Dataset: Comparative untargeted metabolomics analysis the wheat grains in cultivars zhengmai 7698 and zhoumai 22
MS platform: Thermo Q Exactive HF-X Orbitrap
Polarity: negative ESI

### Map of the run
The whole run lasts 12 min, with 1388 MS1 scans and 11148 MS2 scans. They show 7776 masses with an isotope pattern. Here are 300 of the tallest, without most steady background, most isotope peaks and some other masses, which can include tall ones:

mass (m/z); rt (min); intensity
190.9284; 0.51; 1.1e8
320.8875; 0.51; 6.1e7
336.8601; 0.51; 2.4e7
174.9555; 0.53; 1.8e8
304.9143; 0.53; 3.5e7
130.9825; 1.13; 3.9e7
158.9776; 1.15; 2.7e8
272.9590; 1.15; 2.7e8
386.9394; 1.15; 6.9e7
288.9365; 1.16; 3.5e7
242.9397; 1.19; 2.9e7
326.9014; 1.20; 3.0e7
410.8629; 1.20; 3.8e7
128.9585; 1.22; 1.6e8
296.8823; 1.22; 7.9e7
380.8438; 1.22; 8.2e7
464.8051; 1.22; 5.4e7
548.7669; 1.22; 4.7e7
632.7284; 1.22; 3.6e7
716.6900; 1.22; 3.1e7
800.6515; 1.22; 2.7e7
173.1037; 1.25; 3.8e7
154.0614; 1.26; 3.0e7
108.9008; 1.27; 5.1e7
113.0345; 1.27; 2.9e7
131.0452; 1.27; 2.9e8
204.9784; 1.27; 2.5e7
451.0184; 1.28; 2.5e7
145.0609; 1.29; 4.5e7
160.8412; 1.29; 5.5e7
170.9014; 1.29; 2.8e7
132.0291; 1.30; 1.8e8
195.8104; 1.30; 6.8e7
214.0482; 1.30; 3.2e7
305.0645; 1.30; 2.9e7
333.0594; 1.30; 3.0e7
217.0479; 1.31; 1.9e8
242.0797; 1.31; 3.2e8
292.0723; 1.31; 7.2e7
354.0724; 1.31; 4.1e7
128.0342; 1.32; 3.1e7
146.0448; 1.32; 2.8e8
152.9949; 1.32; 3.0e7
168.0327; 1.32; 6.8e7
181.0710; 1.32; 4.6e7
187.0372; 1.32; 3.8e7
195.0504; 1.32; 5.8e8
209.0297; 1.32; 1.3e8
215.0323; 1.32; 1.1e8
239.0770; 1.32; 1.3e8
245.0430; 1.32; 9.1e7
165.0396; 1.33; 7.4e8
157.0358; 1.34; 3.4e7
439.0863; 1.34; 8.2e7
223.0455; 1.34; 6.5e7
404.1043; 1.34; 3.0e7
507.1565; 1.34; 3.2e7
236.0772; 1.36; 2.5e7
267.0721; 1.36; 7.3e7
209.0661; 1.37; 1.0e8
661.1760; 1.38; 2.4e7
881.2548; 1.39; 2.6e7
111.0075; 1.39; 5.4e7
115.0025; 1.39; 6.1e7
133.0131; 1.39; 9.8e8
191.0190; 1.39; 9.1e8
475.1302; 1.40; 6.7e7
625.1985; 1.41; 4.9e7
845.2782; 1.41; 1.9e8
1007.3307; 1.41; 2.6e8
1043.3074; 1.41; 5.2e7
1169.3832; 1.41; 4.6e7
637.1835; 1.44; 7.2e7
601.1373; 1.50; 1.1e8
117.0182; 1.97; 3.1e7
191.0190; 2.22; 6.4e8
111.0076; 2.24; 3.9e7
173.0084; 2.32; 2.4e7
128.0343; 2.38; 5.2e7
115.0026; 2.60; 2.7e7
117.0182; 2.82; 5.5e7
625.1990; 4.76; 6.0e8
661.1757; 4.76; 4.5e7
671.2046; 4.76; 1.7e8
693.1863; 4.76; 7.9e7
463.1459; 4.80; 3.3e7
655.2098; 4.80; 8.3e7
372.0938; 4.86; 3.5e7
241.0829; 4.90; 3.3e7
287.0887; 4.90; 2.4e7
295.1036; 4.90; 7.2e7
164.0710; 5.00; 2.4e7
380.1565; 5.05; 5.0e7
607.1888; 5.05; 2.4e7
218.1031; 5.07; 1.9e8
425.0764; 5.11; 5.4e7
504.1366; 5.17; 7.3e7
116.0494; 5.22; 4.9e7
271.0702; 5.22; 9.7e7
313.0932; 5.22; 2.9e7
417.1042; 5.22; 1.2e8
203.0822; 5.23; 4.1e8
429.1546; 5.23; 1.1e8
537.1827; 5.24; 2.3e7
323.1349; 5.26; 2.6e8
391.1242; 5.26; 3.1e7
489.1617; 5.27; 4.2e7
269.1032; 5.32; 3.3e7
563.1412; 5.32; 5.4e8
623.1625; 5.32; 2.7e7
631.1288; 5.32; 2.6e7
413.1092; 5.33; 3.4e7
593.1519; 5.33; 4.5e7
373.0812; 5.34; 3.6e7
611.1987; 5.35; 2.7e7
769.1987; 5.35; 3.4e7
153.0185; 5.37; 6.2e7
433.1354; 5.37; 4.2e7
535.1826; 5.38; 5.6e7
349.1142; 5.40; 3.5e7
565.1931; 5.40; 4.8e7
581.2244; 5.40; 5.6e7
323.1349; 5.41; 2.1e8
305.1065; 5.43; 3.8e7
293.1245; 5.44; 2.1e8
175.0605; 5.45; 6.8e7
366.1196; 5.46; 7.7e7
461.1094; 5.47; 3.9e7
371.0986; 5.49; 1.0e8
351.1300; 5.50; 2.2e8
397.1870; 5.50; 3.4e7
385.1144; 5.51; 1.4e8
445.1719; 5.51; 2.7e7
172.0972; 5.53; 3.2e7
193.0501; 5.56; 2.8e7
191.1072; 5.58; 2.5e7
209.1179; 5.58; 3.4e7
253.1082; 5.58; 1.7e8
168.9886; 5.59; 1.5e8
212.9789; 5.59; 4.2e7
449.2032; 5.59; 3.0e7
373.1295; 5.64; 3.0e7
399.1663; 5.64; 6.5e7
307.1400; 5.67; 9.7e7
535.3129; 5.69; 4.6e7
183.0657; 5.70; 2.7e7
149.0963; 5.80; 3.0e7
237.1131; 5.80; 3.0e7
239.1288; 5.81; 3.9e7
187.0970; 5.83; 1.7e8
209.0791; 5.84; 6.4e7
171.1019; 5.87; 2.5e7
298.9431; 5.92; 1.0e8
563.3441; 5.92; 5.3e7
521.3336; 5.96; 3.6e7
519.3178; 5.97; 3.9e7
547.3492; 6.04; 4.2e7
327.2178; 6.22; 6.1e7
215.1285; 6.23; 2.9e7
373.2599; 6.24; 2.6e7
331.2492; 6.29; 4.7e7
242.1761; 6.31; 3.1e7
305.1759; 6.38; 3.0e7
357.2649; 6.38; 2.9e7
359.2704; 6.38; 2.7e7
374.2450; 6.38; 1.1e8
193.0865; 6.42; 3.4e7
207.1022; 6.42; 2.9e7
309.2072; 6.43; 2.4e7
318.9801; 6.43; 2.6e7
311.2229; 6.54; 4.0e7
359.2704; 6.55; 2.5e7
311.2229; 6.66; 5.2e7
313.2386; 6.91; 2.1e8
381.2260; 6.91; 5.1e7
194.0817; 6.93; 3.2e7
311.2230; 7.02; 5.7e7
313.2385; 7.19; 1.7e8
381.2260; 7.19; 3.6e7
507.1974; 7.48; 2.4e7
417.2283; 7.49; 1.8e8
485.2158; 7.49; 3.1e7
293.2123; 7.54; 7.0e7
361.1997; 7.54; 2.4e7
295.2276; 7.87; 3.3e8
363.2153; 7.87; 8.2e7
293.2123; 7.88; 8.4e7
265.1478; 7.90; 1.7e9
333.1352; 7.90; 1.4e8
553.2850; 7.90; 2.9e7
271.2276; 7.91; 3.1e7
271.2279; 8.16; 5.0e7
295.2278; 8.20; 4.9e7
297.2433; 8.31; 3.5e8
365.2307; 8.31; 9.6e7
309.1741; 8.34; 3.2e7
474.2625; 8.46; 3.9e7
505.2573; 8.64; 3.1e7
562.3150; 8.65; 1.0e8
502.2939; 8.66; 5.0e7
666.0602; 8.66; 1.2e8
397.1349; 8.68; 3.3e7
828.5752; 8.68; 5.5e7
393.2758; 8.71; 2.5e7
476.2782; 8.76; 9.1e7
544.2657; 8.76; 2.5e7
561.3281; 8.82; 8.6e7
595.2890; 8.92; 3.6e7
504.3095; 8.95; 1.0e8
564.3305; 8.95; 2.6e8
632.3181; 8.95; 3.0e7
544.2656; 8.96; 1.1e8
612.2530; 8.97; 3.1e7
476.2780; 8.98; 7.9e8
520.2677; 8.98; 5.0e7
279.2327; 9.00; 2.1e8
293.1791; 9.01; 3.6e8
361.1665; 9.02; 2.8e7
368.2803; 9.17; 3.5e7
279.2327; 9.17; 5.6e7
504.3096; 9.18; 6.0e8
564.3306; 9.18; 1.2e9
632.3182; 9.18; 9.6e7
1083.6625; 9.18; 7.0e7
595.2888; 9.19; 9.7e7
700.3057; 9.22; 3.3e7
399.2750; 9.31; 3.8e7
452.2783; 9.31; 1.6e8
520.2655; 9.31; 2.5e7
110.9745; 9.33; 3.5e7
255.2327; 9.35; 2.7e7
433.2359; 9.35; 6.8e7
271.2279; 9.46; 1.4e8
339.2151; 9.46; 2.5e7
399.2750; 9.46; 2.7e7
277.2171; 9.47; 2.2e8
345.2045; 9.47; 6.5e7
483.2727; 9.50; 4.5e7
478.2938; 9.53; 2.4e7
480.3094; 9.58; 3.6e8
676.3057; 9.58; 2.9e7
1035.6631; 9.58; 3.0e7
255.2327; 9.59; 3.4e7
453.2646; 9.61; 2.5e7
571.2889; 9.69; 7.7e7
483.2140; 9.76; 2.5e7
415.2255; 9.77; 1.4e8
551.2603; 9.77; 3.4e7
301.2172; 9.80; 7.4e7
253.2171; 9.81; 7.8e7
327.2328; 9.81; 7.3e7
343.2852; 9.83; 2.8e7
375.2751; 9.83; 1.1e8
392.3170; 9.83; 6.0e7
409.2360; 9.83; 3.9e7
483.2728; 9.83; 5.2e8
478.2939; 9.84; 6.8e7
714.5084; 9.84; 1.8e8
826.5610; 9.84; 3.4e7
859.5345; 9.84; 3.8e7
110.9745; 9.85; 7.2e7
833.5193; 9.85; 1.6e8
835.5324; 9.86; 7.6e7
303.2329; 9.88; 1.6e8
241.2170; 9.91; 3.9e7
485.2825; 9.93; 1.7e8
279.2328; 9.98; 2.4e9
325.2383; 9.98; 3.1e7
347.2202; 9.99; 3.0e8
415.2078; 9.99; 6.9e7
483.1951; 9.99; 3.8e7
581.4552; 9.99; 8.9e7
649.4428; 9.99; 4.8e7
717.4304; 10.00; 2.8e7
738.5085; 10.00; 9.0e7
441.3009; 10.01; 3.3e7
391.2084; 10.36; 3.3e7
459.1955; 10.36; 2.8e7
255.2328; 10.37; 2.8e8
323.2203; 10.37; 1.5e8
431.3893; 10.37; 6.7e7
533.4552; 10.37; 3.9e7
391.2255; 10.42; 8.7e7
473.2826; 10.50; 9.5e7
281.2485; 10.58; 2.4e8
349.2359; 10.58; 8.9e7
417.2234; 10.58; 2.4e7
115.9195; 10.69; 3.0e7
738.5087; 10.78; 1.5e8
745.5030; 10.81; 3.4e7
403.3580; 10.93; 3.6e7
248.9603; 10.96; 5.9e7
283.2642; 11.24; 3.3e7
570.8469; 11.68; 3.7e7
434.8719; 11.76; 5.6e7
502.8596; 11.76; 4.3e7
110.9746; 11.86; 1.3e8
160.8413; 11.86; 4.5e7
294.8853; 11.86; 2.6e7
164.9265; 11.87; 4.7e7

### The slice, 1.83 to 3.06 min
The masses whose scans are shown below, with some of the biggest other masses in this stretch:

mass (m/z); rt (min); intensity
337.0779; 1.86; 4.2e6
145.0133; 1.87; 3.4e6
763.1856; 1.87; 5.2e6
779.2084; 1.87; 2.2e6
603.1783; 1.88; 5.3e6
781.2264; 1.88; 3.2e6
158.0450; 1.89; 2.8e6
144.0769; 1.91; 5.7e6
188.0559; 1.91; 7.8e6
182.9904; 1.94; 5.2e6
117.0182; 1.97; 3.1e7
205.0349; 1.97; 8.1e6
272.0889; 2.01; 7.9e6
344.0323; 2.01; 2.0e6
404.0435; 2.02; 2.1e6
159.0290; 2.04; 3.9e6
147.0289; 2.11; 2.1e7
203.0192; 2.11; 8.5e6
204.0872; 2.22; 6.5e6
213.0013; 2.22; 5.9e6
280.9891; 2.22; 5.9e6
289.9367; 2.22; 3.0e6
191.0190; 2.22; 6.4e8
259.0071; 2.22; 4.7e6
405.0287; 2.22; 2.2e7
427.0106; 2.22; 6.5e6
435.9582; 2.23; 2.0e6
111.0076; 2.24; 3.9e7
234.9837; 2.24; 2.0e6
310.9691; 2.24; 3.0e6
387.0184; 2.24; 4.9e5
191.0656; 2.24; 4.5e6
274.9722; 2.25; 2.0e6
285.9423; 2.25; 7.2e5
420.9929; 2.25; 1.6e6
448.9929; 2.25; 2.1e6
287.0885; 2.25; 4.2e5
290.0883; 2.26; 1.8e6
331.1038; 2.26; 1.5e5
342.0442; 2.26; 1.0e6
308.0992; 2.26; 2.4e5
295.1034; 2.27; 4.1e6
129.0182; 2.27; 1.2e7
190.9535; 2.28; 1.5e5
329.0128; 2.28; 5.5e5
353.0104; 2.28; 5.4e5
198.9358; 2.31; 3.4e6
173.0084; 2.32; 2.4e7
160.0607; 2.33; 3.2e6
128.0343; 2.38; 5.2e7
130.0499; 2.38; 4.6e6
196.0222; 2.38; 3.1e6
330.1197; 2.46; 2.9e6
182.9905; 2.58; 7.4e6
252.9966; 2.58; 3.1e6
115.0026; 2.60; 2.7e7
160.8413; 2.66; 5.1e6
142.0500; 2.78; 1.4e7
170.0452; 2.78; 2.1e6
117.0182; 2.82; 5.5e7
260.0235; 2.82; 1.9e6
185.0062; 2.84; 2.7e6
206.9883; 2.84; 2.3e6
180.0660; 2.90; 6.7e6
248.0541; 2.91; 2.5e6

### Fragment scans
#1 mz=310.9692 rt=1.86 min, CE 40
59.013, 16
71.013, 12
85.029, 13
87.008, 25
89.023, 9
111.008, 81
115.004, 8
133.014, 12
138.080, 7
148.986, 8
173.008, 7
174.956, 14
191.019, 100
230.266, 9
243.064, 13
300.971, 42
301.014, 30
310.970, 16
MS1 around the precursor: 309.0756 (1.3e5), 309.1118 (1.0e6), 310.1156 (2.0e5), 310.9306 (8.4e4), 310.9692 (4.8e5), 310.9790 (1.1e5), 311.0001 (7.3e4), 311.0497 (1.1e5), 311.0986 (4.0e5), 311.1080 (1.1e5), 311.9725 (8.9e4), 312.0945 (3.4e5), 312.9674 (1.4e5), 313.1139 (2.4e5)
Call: Not annotated. The spectrum may be mixed.

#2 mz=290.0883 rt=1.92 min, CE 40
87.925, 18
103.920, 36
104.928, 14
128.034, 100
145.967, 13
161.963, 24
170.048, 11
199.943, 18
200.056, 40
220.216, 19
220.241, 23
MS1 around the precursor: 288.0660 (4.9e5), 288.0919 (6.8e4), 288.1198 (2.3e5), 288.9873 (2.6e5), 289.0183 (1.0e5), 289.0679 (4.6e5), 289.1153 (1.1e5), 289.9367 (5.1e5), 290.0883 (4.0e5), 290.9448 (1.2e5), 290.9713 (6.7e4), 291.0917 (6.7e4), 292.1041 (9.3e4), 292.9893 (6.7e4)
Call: Ion C11H16NO8-, likely [M-H]- of C11H17NO8; structure open. Much of the strong signal is not assigned to this ion. The spectrum may be mixed.

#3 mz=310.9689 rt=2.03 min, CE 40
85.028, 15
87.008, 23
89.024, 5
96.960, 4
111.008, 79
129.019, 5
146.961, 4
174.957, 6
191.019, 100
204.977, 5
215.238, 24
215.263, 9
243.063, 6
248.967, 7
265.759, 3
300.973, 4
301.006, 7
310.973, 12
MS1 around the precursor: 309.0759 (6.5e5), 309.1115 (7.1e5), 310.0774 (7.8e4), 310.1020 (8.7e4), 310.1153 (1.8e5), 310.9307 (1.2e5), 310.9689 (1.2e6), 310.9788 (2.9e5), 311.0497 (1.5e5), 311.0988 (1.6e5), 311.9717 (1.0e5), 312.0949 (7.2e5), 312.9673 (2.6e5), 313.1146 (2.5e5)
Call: No annotation.

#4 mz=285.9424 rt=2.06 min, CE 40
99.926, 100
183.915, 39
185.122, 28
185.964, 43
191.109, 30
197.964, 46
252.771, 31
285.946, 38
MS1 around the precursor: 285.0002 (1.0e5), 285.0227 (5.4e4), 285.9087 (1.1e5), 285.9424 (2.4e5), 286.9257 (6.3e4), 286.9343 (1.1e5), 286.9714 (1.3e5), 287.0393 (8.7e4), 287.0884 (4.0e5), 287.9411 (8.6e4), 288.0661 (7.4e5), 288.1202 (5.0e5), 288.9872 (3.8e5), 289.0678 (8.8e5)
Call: Likely inorganic or metal-containing ion. Confidence 0.65.

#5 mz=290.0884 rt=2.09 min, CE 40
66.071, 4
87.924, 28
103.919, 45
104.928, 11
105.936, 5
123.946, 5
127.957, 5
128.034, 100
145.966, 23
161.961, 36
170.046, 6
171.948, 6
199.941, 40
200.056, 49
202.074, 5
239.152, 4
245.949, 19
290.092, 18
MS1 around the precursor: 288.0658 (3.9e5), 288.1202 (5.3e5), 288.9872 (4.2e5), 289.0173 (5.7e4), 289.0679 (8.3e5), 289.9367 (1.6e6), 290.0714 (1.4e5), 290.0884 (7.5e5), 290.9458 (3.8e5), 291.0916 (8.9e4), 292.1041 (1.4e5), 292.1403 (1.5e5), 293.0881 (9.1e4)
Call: Ion C11H16NO8-, likely [M-H]- of C11H17NO8; structure open. Much of the strong signal is not assigned to this ion. The spectrum may be mixed.

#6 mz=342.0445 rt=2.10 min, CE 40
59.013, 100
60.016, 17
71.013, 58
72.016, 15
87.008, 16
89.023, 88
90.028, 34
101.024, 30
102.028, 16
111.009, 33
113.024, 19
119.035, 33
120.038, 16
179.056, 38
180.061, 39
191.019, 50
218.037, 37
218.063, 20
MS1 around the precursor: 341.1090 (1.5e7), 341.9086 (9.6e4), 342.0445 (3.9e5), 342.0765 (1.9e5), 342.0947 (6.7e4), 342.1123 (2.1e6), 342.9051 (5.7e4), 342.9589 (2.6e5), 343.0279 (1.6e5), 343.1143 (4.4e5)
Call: No annotation. The spectrum may be mixed.

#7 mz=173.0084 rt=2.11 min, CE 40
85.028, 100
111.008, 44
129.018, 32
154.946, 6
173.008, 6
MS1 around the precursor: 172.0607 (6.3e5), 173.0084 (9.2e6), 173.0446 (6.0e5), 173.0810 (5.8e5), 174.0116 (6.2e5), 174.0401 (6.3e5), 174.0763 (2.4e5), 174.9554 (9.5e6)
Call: [M-H]- of C6H6O6, probably Aconitic acid, O=C(O)C=C(CC(=O)O)C(=O)O. Confidence 0.87. Likely class: Carboxylic acids and derivatives.
Possible structures for C6H6O6 [M-H]- (probability): Aconitic acid, O=C(O)C=C(CC(=O)O)C(=O)O (87%); other (13%)
Fragment ions: m/z 173.008 precursor; m/z 129.018 C5H5O4- (CO2 lost); m/z 111.008 C5H3O3- (CH2O3 lost); m/z 85.028 C4H5O2- (C2O4 lost)

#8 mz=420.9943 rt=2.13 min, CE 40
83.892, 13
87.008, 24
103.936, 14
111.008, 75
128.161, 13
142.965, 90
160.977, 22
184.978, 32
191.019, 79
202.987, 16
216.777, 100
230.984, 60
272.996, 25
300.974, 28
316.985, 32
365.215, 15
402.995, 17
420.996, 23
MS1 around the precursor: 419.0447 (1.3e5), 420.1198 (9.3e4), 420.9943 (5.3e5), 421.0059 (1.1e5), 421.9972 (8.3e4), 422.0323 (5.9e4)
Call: No annotation.

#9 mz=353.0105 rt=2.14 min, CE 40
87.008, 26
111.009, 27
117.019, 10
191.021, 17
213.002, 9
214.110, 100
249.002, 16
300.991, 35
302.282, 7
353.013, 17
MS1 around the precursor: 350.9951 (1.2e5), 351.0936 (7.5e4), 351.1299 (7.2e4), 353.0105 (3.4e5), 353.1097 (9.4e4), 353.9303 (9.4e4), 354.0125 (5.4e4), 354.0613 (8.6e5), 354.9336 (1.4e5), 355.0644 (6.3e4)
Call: No confident match or formula.

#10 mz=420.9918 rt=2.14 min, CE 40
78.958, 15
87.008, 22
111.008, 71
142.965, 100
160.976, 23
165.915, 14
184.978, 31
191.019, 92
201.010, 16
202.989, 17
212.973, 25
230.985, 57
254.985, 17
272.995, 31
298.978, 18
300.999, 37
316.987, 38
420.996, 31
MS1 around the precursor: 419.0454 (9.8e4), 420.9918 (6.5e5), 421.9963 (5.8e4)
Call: Not annotated.

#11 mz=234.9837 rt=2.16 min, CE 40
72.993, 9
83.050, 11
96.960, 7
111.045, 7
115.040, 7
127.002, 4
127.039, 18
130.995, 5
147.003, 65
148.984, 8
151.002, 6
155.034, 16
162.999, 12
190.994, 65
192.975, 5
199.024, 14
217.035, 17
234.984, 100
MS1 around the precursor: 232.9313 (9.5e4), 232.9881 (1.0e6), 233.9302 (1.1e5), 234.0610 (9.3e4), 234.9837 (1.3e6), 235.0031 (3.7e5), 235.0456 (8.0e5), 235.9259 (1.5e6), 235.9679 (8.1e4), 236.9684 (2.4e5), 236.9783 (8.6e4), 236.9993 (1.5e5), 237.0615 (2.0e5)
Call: Mass differences fit CO2 to 190.994.

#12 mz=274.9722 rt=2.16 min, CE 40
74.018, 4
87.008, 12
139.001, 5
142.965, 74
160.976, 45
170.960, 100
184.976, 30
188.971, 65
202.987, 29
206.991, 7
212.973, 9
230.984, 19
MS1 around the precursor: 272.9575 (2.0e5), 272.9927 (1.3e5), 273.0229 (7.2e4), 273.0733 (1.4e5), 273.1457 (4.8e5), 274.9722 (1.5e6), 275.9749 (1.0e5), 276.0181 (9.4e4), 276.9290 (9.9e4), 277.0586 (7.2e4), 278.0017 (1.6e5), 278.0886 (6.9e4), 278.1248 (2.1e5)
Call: Likely inorganic or metal-containing ion. Confidence 0.80.

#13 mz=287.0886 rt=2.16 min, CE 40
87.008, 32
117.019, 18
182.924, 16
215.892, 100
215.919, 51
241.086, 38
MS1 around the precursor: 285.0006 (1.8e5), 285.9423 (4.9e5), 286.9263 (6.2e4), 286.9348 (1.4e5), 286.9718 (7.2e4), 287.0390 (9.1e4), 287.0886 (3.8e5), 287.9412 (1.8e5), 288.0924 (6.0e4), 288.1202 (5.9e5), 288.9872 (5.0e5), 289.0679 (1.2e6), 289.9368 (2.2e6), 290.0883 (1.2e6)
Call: Best ion formula, uncertain: C11H15N2O7-. This scan alone may not settle the call. Much of the strong signal is not assigned to this ion.

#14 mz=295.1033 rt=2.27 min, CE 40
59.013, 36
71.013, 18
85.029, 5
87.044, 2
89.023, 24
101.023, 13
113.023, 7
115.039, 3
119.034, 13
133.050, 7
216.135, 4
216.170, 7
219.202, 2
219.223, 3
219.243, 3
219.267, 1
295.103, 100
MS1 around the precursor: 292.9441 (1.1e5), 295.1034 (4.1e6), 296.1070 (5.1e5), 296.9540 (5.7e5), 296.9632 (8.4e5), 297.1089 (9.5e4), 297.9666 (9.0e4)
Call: Mass differences fit C6H10O5 to 133.050.

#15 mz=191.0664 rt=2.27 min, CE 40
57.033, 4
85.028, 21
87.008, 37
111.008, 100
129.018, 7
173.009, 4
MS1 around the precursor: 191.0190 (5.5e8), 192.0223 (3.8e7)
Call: Best ion formula, uncertain: C6H11N2O5-. Confidence 0.80. The spectrum may be mixed.
Fragment ions: m/z 129.018 C5H5O4- (CH6N2O lost); m/z 111.008 C5H3O3-; m/z 87.008 C3H3O3- (C3H8N2O2 lost); m/z 85.028 C4H5O2- (C2H6N2O3 lost); m/z 57.033 C3H5O- (C3H6N2O4 lost)

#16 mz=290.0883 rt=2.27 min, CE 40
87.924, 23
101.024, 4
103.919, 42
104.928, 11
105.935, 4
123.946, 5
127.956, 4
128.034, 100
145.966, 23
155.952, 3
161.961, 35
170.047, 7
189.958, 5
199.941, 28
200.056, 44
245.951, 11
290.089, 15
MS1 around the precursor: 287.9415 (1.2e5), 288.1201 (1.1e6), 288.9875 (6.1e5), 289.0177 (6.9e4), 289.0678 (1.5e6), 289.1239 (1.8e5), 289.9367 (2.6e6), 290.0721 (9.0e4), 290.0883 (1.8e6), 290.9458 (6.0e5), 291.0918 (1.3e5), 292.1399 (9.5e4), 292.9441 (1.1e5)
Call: Ion C11H16NO8-, likely [M-H]- of C11H17NO8; structure open. Much of the strong signal is not assigned to this ion. The spectrum may be mixed.

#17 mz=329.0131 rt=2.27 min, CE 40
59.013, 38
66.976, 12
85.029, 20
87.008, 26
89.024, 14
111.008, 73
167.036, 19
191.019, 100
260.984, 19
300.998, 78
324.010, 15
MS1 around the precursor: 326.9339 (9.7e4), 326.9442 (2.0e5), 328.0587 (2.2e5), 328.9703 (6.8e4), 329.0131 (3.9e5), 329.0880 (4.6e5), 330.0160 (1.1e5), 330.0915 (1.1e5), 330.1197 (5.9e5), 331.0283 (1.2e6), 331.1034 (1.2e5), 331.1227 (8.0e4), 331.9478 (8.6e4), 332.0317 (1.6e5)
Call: Unassigned. The spectrum may be mixed.

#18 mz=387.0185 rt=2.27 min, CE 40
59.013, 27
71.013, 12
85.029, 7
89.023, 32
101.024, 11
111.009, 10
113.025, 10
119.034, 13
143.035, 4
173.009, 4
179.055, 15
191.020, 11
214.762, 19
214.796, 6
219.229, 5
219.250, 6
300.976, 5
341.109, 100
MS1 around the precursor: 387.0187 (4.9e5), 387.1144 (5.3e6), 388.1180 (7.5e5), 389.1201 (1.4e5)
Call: No confident match or formula. The spectrum may be mixed.

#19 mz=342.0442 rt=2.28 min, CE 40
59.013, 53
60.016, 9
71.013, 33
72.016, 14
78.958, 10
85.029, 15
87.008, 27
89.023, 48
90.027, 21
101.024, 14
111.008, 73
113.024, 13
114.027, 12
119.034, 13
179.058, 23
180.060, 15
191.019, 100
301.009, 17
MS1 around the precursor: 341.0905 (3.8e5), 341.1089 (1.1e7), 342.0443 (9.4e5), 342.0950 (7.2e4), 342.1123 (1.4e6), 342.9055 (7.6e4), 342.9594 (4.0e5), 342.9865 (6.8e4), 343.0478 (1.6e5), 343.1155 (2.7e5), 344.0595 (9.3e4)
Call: Unassigned. The spectrum may be mixed.

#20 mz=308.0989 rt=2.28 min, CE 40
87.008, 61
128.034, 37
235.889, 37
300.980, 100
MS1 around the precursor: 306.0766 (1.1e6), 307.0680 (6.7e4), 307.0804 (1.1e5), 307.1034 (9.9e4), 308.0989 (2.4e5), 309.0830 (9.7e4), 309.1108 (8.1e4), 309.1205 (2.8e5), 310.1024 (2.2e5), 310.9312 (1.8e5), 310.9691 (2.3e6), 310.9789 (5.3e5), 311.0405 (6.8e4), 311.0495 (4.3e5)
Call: Composition C11H18NO9-; not identified further. Much of the strong signal is not assigned to this ion.

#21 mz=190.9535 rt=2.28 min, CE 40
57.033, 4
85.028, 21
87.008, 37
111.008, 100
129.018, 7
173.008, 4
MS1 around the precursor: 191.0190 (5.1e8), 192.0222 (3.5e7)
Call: Unknown. The spectrum may be mixed.

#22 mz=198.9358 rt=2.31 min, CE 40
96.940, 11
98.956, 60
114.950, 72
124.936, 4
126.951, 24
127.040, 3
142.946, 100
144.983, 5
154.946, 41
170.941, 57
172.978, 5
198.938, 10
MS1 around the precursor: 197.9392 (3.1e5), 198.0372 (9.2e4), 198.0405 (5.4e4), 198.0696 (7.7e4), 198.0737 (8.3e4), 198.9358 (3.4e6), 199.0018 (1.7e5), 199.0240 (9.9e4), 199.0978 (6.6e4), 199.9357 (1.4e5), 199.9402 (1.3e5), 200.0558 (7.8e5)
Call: Likely inorganic or metal-containing ion. Confidence 0.80.

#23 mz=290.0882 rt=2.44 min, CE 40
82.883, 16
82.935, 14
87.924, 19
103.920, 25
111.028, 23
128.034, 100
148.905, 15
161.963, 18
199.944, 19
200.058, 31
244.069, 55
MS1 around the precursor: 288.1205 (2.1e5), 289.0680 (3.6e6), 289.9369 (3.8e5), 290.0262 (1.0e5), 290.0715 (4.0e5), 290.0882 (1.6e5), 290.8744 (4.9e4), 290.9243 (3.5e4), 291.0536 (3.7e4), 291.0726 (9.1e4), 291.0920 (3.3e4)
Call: Best ion formula, uncertain: C11H16NO8-. The spectrum may be mixed.

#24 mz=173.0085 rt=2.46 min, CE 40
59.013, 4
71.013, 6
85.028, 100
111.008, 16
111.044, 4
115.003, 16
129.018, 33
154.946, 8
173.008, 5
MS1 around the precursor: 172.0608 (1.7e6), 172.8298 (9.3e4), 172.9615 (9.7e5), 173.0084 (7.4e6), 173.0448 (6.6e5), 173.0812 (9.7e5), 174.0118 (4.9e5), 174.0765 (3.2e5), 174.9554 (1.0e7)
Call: [M-H]- of C6H6O6, probably Aconitic acid, O=C(O)C=C(CC(=O)O)C(=O)O. Confidence 0.85. Likely class: Carboxylic acids and derivatives.
Possible structures for C6H6O6 [M-H]- (probability): Aconitic acid, O=C(O)C=C(CC(=O)O)C(=O)O (85%); other (15%)
Fragment ions: m/z 173.008 precursor; m/z 129.018 C5H5O4- (CO2 lost); m/z 115.003 C4H3O4- (*C(=CC(=O)O)C(=O)O); m/z 111.008 C5H3O3- (CH2O3 lost); m/z 85.028 C4H5O2- (C2O4 lost); m/z 71.013 C3H3O2- (C3H2O4 lost)

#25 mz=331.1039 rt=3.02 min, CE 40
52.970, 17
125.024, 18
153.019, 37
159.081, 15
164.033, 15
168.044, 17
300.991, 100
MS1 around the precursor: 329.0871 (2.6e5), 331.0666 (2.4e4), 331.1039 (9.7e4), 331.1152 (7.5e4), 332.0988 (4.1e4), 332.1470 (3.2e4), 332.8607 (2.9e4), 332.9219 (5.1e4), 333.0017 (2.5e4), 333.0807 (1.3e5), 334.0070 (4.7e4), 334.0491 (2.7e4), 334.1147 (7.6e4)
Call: Best ion formula, uncertain: C14H19O9-. The spectrum may be mixed.

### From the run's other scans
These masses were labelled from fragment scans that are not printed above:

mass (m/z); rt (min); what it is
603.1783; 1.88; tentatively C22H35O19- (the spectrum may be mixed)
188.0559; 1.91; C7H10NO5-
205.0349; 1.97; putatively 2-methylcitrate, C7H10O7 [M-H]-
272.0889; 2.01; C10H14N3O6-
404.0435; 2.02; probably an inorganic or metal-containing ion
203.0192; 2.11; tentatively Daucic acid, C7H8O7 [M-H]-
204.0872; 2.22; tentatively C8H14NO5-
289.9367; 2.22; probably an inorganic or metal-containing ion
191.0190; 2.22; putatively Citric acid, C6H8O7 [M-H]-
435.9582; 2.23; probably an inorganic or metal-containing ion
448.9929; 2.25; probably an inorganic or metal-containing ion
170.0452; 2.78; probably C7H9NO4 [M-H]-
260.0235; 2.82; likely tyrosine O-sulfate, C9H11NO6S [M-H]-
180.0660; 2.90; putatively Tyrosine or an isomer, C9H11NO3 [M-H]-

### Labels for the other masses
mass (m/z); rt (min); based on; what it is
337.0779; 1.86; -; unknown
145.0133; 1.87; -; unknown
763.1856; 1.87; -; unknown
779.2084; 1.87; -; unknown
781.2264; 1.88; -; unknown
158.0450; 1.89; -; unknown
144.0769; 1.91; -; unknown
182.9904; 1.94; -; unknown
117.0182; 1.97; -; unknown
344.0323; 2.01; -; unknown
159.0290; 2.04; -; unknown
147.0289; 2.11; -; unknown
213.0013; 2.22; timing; probably [M+Na-2H]- of the molecule that gives 191.0190 (putatively Citric acid)
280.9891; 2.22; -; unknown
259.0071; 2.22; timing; probably [M-H+HCOONa]- of the molecule that gives 191.0190 (putatively Citric acid)
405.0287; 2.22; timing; probably [2M+Na-2H]- of the molecule that gives 191.0190 (putatively Citric acid)
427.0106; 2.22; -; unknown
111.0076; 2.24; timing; probably an in-source fragment of the molecule that gives 173.0084 (likely Aconitic acid)
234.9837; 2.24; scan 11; unknown
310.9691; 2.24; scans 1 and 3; unknown
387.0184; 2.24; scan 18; unknown
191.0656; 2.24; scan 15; tentatively C6H11N2O5- (the spectrum may be mixed)
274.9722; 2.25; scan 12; probably an inorganic or metal-containing ion
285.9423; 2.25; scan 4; probably an inorganic or metal-containing ion
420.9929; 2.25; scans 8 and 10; unknown
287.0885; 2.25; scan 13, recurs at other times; tentatively C11H15N2O7- (the spectrum may be mixed) (perhaps background, or a peak's tail)
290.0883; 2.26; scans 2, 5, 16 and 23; probably C11H17NO8 [M-H]- (the spectrum may be mixed)
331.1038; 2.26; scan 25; tentatively C14H19O9- (the spectrum may be mixed)
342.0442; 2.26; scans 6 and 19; unknown
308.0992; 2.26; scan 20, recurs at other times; probably C11H18NO9- (the spectrum may be mixed) (perhaps background, or a peak's tail)
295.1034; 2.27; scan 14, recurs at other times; unknown (perhaps background, or a peak's tail)
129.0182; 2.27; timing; probably an in-source fragment of the molecule that gives 173.0084 (likely Aconitic acid)
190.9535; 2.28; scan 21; unknown
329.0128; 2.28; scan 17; unknown
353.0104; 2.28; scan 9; unknown
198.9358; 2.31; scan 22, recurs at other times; probably an inorganic or metal-containing ion (perhaps background, or a peak's tail)
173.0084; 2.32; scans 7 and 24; likely Aconitic acid, C6H6O6 [M-H]-
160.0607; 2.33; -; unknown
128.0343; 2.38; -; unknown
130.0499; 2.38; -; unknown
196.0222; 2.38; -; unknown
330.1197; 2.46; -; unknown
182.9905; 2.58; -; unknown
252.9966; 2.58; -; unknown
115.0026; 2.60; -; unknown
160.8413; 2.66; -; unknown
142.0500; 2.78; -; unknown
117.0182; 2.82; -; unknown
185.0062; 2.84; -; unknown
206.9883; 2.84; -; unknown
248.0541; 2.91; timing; probably [M-H+HCOONa]- of the molecule that gives 180.0660 (putatively Tyrosine or an isomer)

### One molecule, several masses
- At 2.22 min, 4 masses probably come from one molecule, putatively Citric acid (C6H8O7): 191.0190 [M-H]-, 213.0013 [M+Na-2H]-, 259.0071 [M-H+HCOONa]- and 405.0287 [2M+Na-2H]-.
- At 2.32 min, 3 masses probably come from one molecule, likely Aconitic acid (C6H6O6): 173.0084 [M-H]-, 111.0076 fragment and 129.0182 fragment.
- At 2.90 min, 2 masses probably come from one molecule, putatively Tyrosine or an isomer (C9H11NO3): 180.0660 [M-H]- and 248.0541 [M-H+HCOONa]-.